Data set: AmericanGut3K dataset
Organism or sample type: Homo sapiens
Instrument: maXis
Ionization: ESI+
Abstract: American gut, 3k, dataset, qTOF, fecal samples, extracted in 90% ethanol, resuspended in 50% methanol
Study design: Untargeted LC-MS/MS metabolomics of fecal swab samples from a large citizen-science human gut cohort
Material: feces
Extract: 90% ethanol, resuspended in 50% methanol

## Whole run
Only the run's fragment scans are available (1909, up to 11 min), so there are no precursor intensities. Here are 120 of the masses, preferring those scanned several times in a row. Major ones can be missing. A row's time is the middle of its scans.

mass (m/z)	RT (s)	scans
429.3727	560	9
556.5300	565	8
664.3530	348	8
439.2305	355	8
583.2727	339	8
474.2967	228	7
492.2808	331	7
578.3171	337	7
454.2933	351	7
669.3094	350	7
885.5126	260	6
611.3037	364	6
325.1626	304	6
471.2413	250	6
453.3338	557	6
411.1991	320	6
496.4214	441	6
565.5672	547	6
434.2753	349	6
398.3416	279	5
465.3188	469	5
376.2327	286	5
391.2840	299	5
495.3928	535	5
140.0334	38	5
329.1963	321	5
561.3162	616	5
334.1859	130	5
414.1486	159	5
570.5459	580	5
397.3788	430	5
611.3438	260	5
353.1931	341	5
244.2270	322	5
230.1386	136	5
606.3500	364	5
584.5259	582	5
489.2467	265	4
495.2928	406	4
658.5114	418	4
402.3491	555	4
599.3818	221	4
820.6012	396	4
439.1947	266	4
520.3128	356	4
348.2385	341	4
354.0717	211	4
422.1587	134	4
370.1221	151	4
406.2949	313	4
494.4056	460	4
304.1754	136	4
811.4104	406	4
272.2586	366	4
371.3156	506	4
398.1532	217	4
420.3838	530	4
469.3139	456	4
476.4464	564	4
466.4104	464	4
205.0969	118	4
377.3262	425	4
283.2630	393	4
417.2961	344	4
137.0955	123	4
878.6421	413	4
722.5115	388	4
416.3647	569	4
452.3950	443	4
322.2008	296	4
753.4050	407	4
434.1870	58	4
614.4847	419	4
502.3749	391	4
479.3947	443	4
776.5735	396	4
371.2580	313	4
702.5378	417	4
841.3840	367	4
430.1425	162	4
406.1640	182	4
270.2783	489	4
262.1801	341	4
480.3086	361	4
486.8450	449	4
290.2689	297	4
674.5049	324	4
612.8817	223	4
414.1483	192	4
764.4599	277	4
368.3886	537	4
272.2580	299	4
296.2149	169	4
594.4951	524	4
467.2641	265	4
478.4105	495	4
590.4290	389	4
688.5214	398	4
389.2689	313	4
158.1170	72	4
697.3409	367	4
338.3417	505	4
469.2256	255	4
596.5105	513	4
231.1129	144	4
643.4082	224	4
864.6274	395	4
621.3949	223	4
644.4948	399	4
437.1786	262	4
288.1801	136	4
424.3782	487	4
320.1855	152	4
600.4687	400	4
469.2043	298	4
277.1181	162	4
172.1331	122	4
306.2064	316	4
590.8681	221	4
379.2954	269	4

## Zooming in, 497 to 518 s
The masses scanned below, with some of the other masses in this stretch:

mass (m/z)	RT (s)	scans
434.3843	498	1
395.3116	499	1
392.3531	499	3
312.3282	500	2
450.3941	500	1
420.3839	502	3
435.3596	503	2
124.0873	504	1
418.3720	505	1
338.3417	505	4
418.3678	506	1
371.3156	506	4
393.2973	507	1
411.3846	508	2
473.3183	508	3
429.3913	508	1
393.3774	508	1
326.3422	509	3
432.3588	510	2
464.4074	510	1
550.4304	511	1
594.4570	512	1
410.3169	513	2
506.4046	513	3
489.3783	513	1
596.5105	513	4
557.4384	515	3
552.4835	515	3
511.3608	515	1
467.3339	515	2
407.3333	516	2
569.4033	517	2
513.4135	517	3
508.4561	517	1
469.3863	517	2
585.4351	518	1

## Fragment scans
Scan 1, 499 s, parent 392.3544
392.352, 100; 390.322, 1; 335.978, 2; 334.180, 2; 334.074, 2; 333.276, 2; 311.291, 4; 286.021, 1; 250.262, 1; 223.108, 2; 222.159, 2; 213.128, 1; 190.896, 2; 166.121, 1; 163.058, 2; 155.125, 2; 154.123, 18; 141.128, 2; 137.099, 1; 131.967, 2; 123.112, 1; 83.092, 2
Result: Best ion formula, uncertain: C25H46NO2+. This scan alone may not settle the call.
Peaks:
  392.352 C25H46NO2+ (precursor)
  333.276 C22H37O2+ loss of C3H9N
  154.123 C9H16NO+
  141.128 C9H17O+

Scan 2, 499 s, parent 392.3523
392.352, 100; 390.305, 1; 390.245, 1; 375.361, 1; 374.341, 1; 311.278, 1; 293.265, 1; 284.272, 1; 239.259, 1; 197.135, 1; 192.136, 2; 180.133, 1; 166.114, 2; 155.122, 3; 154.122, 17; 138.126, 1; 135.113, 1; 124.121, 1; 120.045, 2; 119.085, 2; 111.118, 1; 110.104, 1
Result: Composition C25H46NO2+; not identified further.
Ranked candidates for C25H45NO2 [M+H]+:
  N-(6-cyclopropyl-6-oxohex-1-en-2-yl)hexadecanamide, C=C(CCCC(=O)C1CC1)NC(=O)CCCCCCCCCCCCCCC 8%
  CCCCCCCCC(CCCCCC)C(=O)NC12CC(C(=O)C(C)C)(C1)C2 8%
  CCCCCCCCCCCCCCCC(=O)NC12CC(C(=O)C(C)C)(C1)C2 7%
  none of these 77%
Peaks:
  392.352 C25H46NO2+ (precursor)
  374.341 C25H44NO+ loss of H2O
  154.122 C9H16NO+
  120.045 C7H6NO+
  119.085 C9H11+
  111.118 C8H15+

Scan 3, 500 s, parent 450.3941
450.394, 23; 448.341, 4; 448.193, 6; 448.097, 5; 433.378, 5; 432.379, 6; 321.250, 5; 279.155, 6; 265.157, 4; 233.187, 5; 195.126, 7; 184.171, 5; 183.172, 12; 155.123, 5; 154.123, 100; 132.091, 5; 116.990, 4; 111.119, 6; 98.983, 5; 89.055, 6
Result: Best ion formula, uncertain: C28H52NO3+.
Peaks:
  450.394 C28H52NO3+ (precursor)
  154.123 C9H16NO+

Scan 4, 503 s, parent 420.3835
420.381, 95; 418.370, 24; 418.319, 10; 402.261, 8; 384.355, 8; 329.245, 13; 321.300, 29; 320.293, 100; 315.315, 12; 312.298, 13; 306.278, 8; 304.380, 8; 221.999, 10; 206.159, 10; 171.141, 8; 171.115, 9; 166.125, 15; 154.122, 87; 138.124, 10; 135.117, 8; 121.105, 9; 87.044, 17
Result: Best ion formula, uncertain: C27H50NO2+. Likely class: Steroids and steroid derivatives.
Ranked candidates for C27H46O2 [M+NH4]+:
  25-Hydroxycholesterol, CC(CCCC(C)(C)O)C1CCC2C3CC=C4CC(O)CCC4(C)C3CCC12C 25%
  26-hydroxycholesterol, CC(CO)CCCC(C)C1CCC2C3CC=C4CC(O)CCC4(C)C3CCC12C 12%
  cholest-5-ene-3beta,24-diol, CC(C)C(O)CCC(C)C1CCC2C3CC=C4CC(O)CCC4(C)C3CCC12C 11%
  22R-hydroxycholesterol (LMST01010086), CC(C)CCC(O)C(C)C1CCC2C3CC=C4CC(O)CCC4(C)C3CCC12C 11%
  7alpha-Hydroxycholesterol, CC(C)CCCC(C)C1CCC2C3C(O)C=C4CC(O)CCC4(C)C3CCC12C 9%
  none of these 32%
Peaks:
  420.381 C27H50NO2+ (precursor)
  320.293 C21H38NO+ loss of C6H12O
  306.278 C20H36NO+ loss of C7H14O
  154.122 C9H16NO+
  135.117 C10H15+
  87.044 C4H7O2+

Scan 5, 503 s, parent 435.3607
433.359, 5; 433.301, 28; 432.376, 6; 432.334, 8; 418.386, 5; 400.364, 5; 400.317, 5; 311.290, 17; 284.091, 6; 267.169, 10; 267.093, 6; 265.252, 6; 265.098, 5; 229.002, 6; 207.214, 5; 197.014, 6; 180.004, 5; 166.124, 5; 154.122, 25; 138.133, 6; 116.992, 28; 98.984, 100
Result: Best ion formula, uncertain: C24H52O4P+. Some main peaks are unassigned, so the spectrum may be mixed.

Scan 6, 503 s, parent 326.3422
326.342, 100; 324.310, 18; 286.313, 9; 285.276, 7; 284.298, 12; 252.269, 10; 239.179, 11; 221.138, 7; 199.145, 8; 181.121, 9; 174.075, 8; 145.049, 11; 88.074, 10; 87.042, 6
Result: Composition C21H44NO+; not identified further. This scan alone may not settle the call.

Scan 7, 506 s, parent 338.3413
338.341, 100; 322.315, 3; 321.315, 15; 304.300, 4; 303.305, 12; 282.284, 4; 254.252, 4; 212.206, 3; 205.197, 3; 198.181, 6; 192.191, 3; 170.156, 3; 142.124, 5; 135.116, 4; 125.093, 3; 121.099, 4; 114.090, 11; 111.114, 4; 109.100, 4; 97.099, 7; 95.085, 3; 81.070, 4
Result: Likely the lipid FA 22:1 amide (C22H43NO, [M+H]+).

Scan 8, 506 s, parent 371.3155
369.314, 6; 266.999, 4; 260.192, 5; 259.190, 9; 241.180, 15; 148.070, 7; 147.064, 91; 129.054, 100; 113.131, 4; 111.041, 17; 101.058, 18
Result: Composition C22H43O4+; not identified further. This scan alone may not settle the call.
Peaks:
  259.190 C14H27O4+ loss of C8H16
  241.180 C14H25O3+ loss of C8H18O
  147.064 C6H11O4+
  129.054 C6H9O3+

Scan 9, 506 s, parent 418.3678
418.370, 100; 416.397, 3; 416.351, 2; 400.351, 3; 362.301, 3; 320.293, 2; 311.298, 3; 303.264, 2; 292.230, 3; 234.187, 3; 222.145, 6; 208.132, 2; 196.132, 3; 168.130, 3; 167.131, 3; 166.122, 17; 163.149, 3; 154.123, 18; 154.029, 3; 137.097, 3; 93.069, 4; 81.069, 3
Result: Best ion formula, uncertain: C27H48NO2+.

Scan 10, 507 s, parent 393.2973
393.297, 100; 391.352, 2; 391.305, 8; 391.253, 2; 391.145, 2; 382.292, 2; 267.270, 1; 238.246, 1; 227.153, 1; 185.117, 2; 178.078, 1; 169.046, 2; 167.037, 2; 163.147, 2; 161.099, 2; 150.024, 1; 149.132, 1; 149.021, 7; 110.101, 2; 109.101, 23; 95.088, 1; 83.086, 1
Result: Best ion formula, uncertain: C24H41O4+. This scan alone may not settle the call.
Ranked candidates for C24H40O4 [M+H]+:
  12,12-diethoxydodec-1-enoxymethoxymethylbenzene, CCOC(CCCCCCCCCC=COCOCc1ccccc1)OCC 8%
  CC1CCC(C(C)C)C(OC(=O)C=CC(=O)OC2CC(C)CCC2C(C)C)C1 4%
  none of these 88%
Peaks:
  393.297 C24H41O4+ (precursor)
  185.117 C10H17O3+
  163.147 C12H19+
  149.132 C11H17+
  109.101 C8H13+
  83.086 C6H11+

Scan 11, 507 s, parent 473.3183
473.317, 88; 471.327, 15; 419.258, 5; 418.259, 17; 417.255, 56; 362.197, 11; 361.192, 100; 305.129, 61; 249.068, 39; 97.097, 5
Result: Ion C29H46O3P+, likely [M+H]+ of C29H45O3P; structure open.
Ranked candidates for C29H45O3P [M+H]+:
  CC(C)(C)c1ccc(OP(C)(=O)Oc2ccc(C(C)(C)C)cc2C(C)(C)C)c(C(C)(C)C)c1 25%
  bis(2,4-ditert-butylphenyl) methyl phosphite, COP(Oc1ccc(C(C)(C)C)cc1C(C)(C)C)Oc1ccc(C(C)(C)C)cc1C(C)(C)C 14%
  Cc1cc(C(C)(C)C)c(OP(O)Oc2ccc(C(C)(C)C)cc2C(C)(C)C)c(C(C)(C)C)c1 11%
  none of these 50%
Peaks:
  473.317 C29H46O3P+ (precursor)
  417.255 C25H38O3P+ loss of C4H8
  361.192 C21H30O3P+ loss of C8H16
  305.129 C17H22O3P+ loss of C12H24

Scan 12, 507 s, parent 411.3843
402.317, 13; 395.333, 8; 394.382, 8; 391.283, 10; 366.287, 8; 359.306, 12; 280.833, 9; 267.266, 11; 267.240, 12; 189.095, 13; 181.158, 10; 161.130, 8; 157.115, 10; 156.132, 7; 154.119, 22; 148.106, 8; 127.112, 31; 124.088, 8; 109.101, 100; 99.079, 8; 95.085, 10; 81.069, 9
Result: Best ion formula, uncertain: C26H51O3+.
Peaks:
  267.266 C18H35O+ loss of C8H16O2
  181.158 C12H21O+
  127.112 C8H15O+
  109.101 C8H13+
  95.085 C7H11+
  81.069 C6H9+

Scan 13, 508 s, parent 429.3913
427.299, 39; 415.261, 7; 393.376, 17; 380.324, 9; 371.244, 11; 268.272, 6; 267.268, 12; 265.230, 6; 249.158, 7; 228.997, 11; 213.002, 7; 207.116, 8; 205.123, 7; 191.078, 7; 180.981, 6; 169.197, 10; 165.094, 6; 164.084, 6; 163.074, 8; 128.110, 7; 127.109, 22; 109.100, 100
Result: Best ion formula, uncertain: C26H53O4+. This scan alone may not settle the call.
Peaks:
  267.268 C18H35O+ loss of C8H18O3
  109.100 C8H13+

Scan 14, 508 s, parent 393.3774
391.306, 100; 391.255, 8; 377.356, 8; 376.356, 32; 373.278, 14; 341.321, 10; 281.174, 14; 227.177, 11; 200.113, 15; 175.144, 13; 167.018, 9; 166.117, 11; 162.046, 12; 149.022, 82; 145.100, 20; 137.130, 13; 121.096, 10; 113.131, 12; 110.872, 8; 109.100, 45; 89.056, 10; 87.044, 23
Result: Fragments with one fitting formula: 145.100 C11H13+, 113.131 C8H17+, 87.044 C4H7O2+.

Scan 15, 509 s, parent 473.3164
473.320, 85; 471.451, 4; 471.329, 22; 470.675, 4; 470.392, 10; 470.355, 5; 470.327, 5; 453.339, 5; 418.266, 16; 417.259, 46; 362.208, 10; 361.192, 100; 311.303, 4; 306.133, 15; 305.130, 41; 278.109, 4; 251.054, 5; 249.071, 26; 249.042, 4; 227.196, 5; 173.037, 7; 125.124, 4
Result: Best ion formula, uncertain: C29H46O3P+. This scan alone may not settle the call.
Ranked candidates for C29H45O3P [M+H]+:
  bis(2,4-ditert-butylphenyl) methyl phosphite, COP(Oc1ccc(C(C)(C)C)cc1C(C)(C)C)Oc1ccc(C(C)(C)C)cc1C(C)(C)C 16%
  CC(C)(C)c1ccc(OP(C)(=O)Oc2ccc(C(C)(C)C)cc2C(C)(C)C)c(C(C)(C)C)c1 5%
  none of these 79%
Peaks:
  473.320 C29H46O3P+ (precursor)
  361.192 C21H30O3P+ loss of C8H16
  305.130 C17H22O3P+ loss of C12H24

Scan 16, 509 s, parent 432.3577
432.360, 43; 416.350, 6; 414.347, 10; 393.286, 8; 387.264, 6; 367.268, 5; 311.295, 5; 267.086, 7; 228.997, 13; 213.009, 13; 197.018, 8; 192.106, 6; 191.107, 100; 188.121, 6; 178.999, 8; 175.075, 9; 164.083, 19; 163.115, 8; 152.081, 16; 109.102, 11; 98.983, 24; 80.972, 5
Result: Losses from the precursor: H2O to 414.347. Tentative formulas, best first: C26H46N3O2+, score 0.57. Top candidate: [M+H]+ of C26H45N3O2. Assuming C26H46N3O2+: assigned ions: 414.347 C26H44N3O+, 311.295 C20H39O2+, 191.107 C12H15O2+, 175.075 C11H11O2+, 152.081 C7H10N3O+, 109.102 C8H13+.

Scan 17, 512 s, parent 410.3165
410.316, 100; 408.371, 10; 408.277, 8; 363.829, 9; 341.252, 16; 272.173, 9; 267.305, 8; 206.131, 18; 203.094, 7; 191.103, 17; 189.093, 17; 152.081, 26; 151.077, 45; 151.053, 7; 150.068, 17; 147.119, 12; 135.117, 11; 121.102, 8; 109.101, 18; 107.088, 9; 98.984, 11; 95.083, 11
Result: Fragments with one fitting formula: 135.117 C10H15+, 121.102 C9H13+, 109.101 C8H13+.

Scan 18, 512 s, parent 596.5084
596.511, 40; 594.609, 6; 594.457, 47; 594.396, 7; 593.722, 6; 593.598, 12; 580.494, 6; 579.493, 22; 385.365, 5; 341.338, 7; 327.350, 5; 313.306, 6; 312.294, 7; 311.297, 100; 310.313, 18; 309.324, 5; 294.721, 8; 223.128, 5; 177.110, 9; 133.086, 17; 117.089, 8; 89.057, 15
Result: Best ion formula, uncertain: C32H70NO8+. This scan alone may not settle the call.

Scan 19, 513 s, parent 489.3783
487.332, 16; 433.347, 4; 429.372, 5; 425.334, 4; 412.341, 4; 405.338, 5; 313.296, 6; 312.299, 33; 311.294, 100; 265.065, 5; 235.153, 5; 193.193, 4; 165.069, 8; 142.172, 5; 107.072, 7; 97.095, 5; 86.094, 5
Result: Composition C27H53O7+; not identified further. This scan alone may not settle the call.
Peaks:
  405.338 C26H45O3+
  311.294 C20H39O2+ loss of C7H14O5
  235.153 C11H23O5+
  165.069 C13H9+

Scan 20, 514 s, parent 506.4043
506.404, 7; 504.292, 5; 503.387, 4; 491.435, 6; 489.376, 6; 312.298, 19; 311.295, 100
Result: Best ion formula, uncertain: C27H56NO7+. This ion alone may not settle the call.
Peaks:
  506.404 C27H56NO7+ (precursor)
  489.376 C27H53O7+ loss of NH3
  311.295 C20H39O2+ loss of C7H17NO5

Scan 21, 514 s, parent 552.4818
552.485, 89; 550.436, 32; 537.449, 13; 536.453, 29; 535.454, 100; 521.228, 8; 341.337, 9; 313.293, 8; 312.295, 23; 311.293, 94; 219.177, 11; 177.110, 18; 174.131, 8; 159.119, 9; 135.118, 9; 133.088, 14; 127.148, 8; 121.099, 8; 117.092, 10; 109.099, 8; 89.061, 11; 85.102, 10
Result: Composition C30H66NO7+; not identified further.

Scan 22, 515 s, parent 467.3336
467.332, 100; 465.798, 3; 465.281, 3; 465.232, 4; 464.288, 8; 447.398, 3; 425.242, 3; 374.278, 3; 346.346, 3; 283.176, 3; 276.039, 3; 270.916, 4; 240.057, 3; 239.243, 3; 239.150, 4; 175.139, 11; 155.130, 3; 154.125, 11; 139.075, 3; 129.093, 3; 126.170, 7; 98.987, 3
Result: Best ion formula, uncertain: C27H47O6+. This scan alone may not settle the call.

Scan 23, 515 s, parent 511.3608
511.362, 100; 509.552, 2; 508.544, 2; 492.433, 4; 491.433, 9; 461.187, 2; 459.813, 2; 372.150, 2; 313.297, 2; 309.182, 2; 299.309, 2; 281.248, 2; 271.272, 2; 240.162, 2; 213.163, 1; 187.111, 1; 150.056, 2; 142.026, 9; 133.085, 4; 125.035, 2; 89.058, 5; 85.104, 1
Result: Best ion formula, uncertain: C27H52NaO7+. This ion alone may not settle the call.

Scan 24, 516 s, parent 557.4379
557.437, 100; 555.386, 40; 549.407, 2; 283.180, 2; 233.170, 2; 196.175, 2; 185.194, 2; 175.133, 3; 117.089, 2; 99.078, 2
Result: Best ion formula, uncertain: C30H62NaO7+. This ion alone may not settle the call.

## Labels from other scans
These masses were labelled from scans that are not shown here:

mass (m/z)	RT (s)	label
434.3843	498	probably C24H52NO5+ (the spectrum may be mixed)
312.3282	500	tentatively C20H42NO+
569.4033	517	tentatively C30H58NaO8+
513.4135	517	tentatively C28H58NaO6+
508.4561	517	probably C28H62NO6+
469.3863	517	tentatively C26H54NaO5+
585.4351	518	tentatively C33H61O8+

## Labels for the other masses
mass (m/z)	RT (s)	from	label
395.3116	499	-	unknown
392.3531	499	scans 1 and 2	tentatively C25H46NO2+
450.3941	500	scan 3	tentatively C28H52NO3+
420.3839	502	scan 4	tentatively C27H50NO2+
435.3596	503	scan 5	tentatively C24H52O4P+ (the spectrum may be mixed)
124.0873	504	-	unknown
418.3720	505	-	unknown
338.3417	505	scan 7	likely FA 22:1 amide, C22H43NO [M+H]+, usually a lab contaminant
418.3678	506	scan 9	tentatively C27H48NO2+
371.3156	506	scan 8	probably C22H43O4+
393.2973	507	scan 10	tentatively C24H41O4+
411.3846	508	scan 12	tentatively C26H51O3+
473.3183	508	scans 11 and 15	probably C29H45O3P [M+H]+
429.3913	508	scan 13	tentatively C26H53O4+
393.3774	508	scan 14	unknown
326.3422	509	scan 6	probably C21H44NO+
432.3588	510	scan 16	unknown
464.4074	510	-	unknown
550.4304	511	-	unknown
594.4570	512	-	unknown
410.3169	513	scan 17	unknown
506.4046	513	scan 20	tentatively C27H56NO7+
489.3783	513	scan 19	probably C27H53O7+
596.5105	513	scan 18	tentatively C32H70NO8+
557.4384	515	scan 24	tentatively C30H62NaO7+
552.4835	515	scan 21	probably C30H66NO7+
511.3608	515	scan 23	tentatively C27H52NaO7+
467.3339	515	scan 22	tentatively C27H47O6+
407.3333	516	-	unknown